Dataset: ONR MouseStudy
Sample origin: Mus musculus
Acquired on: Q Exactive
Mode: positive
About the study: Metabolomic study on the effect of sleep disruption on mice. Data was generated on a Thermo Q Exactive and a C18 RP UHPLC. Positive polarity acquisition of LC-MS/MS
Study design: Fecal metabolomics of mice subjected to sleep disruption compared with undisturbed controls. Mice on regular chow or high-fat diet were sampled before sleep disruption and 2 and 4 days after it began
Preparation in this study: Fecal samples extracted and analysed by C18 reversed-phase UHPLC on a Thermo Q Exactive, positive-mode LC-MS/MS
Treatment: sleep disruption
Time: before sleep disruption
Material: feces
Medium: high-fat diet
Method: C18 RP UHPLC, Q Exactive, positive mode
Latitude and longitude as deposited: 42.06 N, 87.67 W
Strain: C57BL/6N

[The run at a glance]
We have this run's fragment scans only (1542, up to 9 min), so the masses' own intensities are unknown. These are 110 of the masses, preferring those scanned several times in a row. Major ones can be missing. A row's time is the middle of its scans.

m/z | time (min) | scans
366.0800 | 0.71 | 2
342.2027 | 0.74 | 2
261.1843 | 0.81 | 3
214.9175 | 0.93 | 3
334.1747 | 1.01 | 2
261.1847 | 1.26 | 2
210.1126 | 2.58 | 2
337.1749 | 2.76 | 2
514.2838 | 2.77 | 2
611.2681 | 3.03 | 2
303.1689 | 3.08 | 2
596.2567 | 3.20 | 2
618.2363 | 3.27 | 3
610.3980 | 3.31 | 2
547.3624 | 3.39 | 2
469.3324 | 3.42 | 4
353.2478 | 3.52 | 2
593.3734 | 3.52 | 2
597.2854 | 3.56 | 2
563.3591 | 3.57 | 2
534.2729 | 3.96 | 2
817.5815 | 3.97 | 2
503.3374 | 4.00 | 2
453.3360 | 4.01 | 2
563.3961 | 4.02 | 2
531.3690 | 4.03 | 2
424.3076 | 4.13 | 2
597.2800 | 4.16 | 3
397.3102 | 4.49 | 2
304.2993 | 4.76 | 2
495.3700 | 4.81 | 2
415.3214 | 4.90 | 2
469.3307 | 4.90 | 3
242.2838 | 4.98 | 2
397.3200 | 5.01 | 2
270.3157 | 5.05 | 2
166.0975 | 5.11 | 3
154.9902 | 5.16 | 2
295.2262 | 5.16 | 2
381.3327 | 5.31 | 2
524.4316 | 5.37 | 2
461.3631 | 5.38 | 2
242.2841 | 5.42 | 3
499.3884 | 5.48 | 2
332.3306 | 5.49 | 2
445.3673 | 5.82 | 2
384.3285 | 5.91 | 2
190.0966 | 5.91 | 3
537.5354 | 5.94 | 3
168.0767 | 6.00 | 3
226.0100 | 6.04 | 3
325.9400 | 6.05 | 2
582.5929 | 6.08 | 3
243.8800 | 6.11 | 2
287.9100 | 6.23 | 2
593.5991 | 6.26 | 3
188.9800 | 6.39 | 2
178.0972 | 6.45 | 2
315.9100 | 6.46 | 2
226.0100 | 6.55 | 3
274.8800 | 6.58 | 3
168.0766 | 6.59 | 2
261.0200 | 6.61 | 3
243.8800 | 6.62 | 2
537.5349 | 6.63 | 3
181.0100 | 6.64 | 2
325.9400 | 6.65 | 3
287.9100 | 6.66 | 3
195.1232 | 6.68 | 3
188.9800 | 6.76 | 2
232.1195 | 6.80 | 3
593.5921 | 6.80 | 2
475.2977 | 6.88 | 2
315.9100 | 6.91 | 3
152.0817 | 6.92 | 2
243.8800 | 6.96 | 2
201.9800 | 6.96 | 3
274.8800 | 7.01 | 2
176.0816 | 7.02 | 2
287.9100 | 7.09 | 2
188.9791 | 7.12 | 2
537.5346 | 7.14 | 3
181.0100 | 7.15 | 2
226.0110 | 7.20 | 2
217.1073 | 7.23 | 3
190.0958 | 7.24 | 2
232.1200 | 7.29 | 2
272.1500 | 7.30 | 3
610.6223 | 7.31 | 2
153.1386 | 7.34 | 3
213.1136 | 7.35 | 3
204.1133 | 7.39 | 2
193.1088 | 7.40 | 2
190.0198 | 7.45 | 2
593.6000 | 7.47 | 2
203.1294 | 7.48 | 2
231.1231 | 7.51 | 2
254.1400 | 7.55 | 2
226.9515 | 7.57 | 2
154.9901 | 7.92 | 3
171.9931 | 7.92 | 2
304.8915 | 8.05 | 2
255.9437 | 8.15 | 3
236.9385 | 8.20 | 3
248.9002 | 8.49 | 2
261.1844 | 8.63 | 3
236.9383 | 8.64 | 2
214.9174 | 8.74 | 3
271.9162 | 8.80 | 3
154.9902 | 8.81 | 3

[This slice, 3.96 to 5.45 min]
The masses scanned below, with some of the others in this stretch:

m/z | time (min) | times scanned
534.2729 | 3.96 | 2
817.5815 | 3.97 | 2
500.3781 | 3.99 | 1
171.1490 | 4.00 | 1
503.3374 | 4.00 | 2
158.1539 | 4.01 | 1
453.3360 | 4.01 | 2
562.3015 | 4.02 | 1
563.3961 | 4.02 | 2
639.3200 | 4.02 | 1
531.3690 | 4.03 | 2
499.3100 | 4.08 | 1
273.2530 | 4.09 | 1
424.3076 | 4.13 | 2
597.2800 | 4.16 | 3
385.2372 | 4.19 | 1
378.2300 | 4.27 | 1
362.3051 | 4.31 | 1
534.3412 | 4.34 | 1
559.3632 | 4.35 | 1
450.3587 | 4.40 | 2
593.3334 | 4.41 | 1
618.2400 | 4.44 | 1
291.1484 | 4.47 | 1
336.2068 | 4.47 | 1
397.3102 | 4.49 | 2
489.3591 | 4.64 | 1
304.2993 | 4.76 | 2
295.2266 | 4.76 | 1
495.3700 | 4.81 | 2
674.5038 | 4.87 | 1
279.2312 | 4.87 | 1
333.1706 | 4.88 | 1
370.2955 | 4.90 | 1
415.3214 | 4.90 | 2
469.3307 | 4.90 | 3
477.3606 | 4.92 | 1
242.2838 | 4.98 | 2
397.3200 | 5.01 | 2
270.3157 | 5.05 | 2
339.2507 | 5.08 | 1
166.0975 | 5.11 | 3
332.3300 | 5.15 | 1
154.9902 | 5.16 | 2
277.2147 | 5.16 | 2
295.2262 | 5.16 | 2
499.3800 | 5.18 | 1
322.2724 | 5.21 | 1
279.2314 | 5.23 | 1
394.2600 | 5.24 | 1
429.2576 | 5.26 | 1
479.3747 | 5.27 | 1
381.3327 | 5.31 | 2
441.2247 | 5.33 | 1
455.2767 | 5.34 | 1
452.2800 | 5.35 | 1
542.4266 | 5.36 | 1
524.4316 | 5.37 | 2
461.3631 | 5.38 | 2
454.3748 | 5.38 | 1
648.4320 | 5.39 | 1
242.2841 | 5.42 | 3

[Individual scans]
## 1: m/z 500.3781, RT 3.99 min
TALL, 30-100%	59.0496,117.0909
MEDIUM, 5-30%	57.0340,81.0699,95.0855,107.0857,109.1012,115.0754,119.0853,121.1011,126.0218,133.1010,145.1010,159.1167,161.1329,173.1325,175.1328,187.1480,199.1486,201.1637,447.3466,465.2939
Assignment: Fragment formulas: 175.1328 C9H19O3+, 117.0909 C6H13O2+, 59.0496 C3H7O+. Likely PPG (8), CC(O)COC(C)COC(C)COC(C)COC(C)COC(C)COC(C)COC(C)CO (C24H50O9, [M+NH4]+). Likely class: Organooxygen compounds.
Chance of each structure for C24H50O9 [M+NH4]+:
0.82 PPG (8), CC(O)COC(C)COC(C)COC(C)COC(C)COC(C)COC(C)COC(C)CO
0.18 none of these

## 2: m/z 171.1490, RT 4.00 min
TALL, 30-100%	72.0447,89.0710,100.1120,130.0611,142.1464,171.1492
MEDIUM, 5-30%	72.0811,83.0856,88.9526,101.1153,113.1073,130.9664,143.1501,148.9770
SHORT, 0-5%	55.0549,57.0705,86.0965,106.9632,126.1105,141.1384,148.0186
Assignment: Fragments: 100.1120 C6H14N+, 89.0710 C3H9N2O+. C9H19N2O+; most likely C9H18N2O as [M+H]+. No structure assigned.
Chance of each structure for C9H18N2O [M+H]+:
0.25 2-amino-N-cyclohexylpropanamide, CC(N)C(=O)NC1CCCCC1
0.12 1-Cyclohexyl-3-ethylurea, CCNC(=O)NC1CCCCC1
0.63 none of these

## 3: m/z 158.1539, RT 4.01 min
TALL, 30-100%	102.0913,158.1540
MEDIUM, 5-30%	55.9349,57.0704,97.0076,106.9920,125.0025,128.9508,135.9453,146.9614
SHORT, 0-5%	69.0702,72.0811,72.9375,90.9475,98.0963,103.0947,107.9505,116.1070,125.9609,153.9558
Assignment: Assigned ions: 102.0913 C5H12NO+, 72.0811 C4H10N+, 69.0702 C5H9+, 57.0704 C4H9+. C9H20NO+; most likely C9H19NO as [M+H]+. No structure assigned.

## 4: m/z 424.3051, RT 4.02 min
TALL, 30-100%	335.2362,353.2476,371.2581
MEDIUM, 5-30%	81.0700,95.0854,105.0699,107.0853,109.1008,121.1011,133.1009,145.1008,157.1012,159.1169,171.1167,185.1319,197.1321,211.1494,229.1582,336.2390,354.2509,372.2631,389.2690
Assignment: Assigned ions: 371.2581 C24H35O3+, 353.2476 C24H33O2+, 335.2362 C24H31O+. [M+NH4]+ of C24H38O5; probably CC(CCC(=O)O)C1CCC2C3C(=O)C(O)C4CC(O)CCC4(C)C3CCC12C or a near isomer. Likely class: Steroids and steroid derivatives.
Chance of each structure for C24H38O5 [M+NH4]+:
0.14 CC(CCC(=O)O)C1CCC2C3C(=O)C(O)C4CC(O)CCC4(C)C3CCC12C
0.86 none of these

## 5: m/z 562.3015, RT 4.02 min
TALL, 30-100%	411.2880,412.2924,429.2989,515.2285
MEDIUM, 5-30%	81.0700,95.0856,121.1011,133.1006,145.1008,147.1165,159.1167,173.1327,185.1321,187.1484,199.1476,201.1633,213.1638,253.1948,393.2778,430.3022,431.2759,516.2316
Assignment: Tentative composition C27H48NO9S+. A better scan would help confirm this.

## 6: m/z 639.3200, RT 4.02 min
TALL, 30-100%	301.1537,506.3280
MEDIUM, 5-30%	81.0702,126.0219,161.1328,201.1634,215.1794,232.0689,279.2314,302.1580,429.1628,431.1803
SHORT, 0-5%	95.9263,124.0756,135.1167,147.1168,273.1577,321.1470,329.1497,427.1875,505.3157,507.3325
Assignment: By mass alone: 161.1328 C12H17+, 81.0702 C6H9+.

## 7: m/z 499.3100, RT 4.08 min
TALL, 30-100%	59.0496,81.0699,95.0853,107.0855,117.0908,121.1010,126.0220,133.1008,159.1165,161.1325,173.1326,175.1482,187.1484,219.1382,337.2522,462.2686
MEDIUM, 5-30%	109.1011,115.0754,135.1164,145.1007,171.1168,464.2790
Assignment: By mass alone: 173.1326 C13H17+, 161.1325 C12H17+, 159.1165 C12H15+, 95.0853 C7H11+, 59.0496 C3H7O+.

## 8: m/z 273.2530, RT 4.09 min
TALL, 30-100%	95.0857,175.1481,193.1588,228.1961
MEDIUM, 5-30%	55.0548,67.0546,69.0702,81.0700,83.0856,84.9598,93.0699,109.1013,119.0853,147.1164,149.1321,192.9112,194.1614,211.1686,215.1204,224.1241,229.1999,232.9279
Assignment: Neutral losses: C2H7N to 228.1961. By mass alone: 83.0856 C6H11+, 69.0702 C5H9+, 67.0546 C5H7+, 55.0548 C4H7+.

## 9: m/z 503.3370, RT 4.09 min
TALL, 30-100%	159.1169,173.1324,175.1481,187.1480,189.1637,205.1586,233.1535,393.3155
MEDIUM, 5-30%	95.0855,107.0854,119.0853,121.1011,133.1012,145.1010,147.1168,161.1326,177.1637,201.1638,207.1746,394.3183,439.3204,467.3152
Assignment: C30H47O6+; most likely C30H46O6 as [M+H]+. No structure assigned. A better scan would help confirm this.
Chance of each structure for C30H46O6 [M+H]+:
0.07 Medicagenic acid, CC1(C)CCC2(C(=O)O)CCC3(C)C(=CCC4C5(C)CC(O)C(O)C(C)(C(=O)O)C5CCC43C)C2C1
0.03 ilexgeninA, CC1CCC2(C(=O)O)CCC3(C)C(=CCC4C5(C)CCC(O)C(C)(C(=O)O)C5CCC43C)C2C1(C)O
0.03 16-Hydroxygypsogenic acid, CC1(C)CCC2(C(=O)O)C(O)CC3(C)C(=CCC4C5(C)CCC(O)C(C)(C(=O)O)C5CCC43C)C2C1
0.87 none of these

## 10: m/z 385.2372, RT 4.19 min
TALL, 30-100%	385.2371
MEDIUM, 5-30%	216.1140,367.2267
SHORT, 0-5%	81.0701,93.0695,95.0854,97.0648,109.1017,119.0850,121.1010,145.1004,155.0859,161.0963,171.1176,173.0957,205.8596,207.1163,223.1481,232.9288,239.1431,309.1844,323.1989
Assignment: Assigned product ions: 367.2267 C24H31O3+, 223.1481 C17H19+, 97.0648 C6H9O+. Composition C24H33O4+; not identified further.

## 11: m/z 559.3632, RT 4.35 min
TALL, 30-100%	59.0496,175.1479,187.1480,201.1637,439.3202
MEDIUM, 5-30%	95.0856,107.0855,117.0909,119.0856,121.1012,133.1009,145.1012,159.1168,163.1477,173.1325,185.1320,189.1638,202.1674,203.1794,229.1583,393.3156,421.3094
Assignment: Fragments: 201.1637 C15H21+, 187.1480 C14H19+, 175.1479 C13H19+. C33H51O7+; most likely C33H50O7 as [M+H]+. No structure assigned. Likely class: Prenol lipids.

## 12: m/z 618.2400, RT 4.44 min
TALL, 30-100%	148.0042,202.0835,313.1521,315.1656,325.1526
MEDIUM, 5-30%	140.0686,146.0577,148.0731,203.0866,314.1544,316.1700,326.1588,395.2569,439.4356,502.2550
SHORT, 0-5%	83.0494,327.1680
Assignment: C26H45NNaO10S2+; most likely C26H45NO10S2 as [M+Na]+. No structure assigned. Likely class: Steroids and steroid derivatives.

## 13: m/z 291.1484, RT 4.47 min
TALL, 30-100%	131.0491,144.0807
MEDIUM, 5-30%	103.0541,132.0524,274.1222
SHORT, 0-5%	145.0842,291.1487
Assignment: Assigned product ions: 274.1222 C19H16NO+, 144.0807 C10H10N+, 131.0491 C9H7O+, 103.0541 C8H7+. Composition C19H19N2O+; not identified further. Likely class: Indoles and derivatives.

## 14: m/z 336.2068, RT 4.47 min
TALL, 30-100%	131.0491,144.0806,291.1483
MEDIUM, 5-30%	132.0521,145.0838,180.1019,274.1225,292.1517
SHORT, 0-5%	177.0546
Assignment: Fragment formulas: 291.1483 C19H19N2O+, 144.0806 C10H10N+, 131.0491 C9H7O+. C21H26N3O+; most likely C21H25N3O as [M+H]+. No structure assigned.

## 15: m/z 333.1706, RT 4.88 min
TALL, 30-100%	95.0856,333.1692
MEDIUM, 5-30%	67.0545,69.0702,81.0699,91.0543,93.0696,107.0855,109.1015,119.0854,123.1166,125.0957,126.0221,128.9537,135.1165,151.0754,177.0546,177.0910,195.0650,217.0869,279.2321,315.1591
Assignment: Fragments: 195.0650 C10H11O4+, 95.0856 C7H11+, 81.0699 C6H9+. Composition C19H25O5+; not identified further.

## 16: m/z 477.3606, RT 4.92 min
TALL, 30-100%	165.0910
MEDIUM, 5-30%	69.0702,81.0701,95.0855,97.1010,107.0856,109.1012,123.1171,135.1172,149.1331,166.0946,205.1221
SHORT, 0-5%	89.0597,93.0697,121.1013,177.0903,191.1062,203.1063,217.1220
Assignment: Peaks explained: 205.1221 C13H17O2+, 165.0910 C10H13O2+, 81.0701 C6H9+. Composition C29H49O5+; not identified further. Likely class: Prenol lipids.

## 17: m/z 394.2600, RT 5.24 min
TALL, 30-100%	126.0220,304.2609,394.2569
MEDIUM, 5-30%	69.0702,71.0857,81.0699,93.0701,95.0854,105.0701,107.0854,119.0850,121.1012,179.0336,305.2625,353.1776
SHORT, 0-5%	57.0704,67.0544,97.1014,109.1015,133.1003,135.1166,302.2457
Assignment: By mass alone: 121.1012 C9H13+, 119.0850 C9H11+, 105.0701 C8H9+, 95.0854 C7H11+, 81.0699 C6H9+.

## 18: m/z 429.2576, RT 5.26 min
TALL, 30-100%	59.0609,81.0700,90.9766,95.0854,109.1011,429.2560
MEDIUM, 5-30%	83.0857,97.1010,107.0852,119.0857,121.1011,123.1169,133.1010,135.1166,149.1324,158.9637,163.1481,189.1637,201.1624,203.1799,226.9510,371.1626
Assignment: By mass alone: 135.1166 C10H15+, 109.1011 C8H13+, 95.0854 C7H11+, 81.0700 C6H9+, 59.0609 C2H7N2+.

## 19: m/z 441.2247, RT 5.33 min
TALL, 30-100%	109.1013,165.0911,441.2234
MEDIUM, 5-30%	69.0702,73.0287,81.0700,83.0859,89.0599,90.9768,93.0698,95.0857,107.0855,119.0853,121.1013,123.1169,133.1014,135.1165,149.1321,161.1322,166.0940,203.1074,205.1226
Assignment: Tentative composition C24H34NaO6+. This ion alone may not settle the call.

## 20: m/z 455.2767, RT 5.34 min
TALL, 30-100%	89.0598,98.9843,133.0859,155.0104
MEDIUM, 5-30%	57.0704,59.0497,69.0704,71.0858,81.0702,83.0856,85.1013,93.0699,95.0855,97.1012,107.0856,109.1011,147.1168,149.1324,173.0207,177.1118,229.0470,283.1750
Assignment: Fragments: 155.0104 C3H8O5P+, 133.0859 C6H13O3+, 98.9843 H4O4P+, 89.0598 C4H9O2+. A weak lead: LPG O-15:1, C21H43O8P, [M+H]+.

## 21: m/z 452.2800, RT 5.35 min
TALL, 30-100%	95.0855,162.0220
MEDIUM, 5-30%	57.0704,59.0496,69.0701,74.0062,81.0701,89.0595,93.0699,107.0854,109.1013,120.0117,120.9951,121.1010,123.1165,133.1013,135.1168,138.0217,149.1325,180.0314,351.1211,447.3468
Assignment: Fragments: 162.0220 C5H8NO3S+, 95.0855 C7H11+, 81.0701 C6H9+. Tentatively CC(=O)NC(CS(=O)CC=C(C)CCC=C(C)CCC=C(C)CCC=C(C)C)C(=O)O (C25H41NO4S, [M+H]+).
Chance of each structure for C25H41NO4S [M+H]+:
0.50 CC(=O)NC(CS(=O)CC=C(C)CCC=C(C)CCC=C(C)CCC=C(C)C)C(=O)O
0.50 none of these

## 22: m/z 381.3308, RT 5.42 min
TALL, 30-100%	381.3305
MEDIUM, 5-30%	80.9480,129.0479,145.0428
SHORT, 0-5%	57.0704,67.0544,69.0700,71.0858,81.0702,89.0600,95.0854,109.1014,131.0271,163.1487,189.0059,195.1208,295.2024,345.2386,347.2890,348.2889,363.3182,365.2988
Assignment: By mass alone: 109.1014 C8H13+, 95.0854 C7H11+, 89.0600 C4H9O2+, 81.0702 C6H9+, 57.0704 C4H9+.

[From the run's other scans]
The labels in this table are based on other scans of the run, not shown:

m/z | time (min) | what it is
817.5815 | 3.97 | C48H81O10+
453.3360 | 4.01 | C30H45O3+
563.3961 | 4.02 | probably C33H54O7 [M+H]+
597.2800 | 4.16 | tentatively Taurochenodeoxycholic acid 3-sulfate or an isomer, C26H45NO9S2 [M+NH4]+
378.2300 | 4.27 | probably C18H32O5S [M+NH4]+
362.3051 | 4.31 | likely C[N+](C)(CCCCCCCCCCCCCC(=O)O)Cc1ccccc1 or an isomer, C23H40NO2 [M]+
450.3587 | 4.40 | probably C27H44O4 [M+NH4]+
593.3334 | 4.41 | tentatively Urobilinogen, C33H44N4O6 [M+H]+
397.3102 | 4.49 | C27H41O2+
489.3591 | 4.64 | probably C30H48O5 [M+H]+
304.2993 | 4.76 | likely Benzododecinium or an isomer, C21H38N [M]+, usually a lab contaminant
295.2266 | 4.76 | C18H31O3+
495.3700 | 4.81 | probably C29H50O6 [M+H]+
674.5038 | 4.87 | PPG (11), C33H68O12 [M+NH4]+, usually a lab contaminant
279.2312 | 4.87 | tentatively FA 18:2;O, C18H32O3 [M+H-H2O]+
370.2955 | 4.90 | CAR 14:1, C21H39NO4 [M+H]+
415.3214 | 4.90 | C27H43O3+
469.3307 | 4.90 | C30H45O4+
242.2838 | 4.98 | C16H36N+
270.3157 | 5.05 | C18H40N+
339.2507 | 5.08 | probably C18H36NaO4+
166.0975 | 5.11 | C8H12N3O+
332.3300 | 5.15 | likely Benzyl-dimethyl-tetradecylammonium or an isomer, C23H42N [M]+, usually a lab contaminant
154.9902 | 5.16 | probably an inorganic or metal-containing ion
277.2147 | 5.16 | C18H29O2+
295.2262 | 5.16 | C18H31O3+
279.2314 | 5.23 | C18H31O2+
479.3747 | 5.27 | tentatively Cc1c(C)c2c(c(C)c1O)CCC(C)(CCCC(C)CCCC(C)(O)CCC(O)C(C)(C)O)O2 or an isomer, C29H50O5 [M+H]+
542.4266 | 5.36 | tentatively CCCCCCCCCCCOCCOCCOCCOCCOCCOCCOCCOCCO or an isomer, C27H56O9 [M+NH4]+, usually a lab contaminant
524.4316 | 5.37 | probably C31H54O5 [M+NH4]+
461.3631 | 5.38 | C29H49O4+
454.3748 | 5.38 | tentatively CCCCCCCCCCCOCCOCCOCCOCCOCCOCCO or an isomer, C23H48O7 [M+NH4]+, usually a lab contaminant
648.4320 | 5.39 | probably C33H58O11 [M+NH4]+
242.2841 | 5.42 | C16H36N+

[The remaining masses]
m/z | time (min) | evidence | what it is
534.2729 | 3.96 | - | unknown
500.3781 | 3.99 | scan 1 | likely PPG (8), C24H50O9 [M+NH4]+, usually a lab contaminant
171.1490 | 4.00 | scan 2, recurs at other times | probably C9H18N2O [M+H]+ (perhaps background, or a peak's tail)
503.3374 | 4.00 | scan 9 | probably C30H46O6 [M+H]+
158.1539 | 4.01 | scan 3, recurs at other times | probably C9H19NO [M+H]+ (perhaps background, or a peak's tail)
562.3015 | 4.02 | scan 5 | tentatively C27H48NO9S+
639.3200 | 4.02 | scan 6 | unknown
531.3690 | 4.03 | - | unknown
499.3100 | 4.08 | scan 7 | unknown
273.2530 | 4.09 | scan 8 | unknown
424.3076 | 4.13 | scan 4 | likely CC(CCC(=O)O)C1CCC2C3C(=O)C(O)C4CC(O)CCC4(C)C3CCC12C or an isomer, C24H38O5 [M+NH4]+
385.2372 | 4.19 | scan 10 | C24H33O4+
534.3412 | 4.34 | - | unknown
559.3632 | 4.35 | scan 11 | probably C33H50O7 [M+H]+
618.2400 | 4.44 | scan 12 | probably C26H45NO10S2 [M+Na]+
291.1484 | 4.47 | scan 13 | C19H19N2O+
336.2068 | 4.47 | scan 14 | probably C21H25N3O [M+H]+
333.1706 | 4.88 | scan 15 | C19H25O5+
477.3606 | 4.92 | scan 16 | C29H49O5+
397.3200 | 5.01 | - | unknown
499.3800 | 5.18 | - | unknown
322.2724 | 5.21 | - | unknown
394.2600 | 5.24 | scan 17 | unknown
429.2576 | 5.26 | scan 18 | unknown
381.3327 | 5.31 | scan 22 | unknown
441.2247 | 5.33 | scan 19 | tentatively C24H34NaO6+
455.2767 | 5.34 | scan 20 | tentatively LPG O-15:1, C21H43O8P [M+H]+
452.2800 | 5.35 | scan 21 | tentatively CC(=O)NC(CS(=O)CC=C(C)CCC=C(C)CCC=C(C)CCC=C(C)C)C(=O)O, C25H41NO4S [M+H]+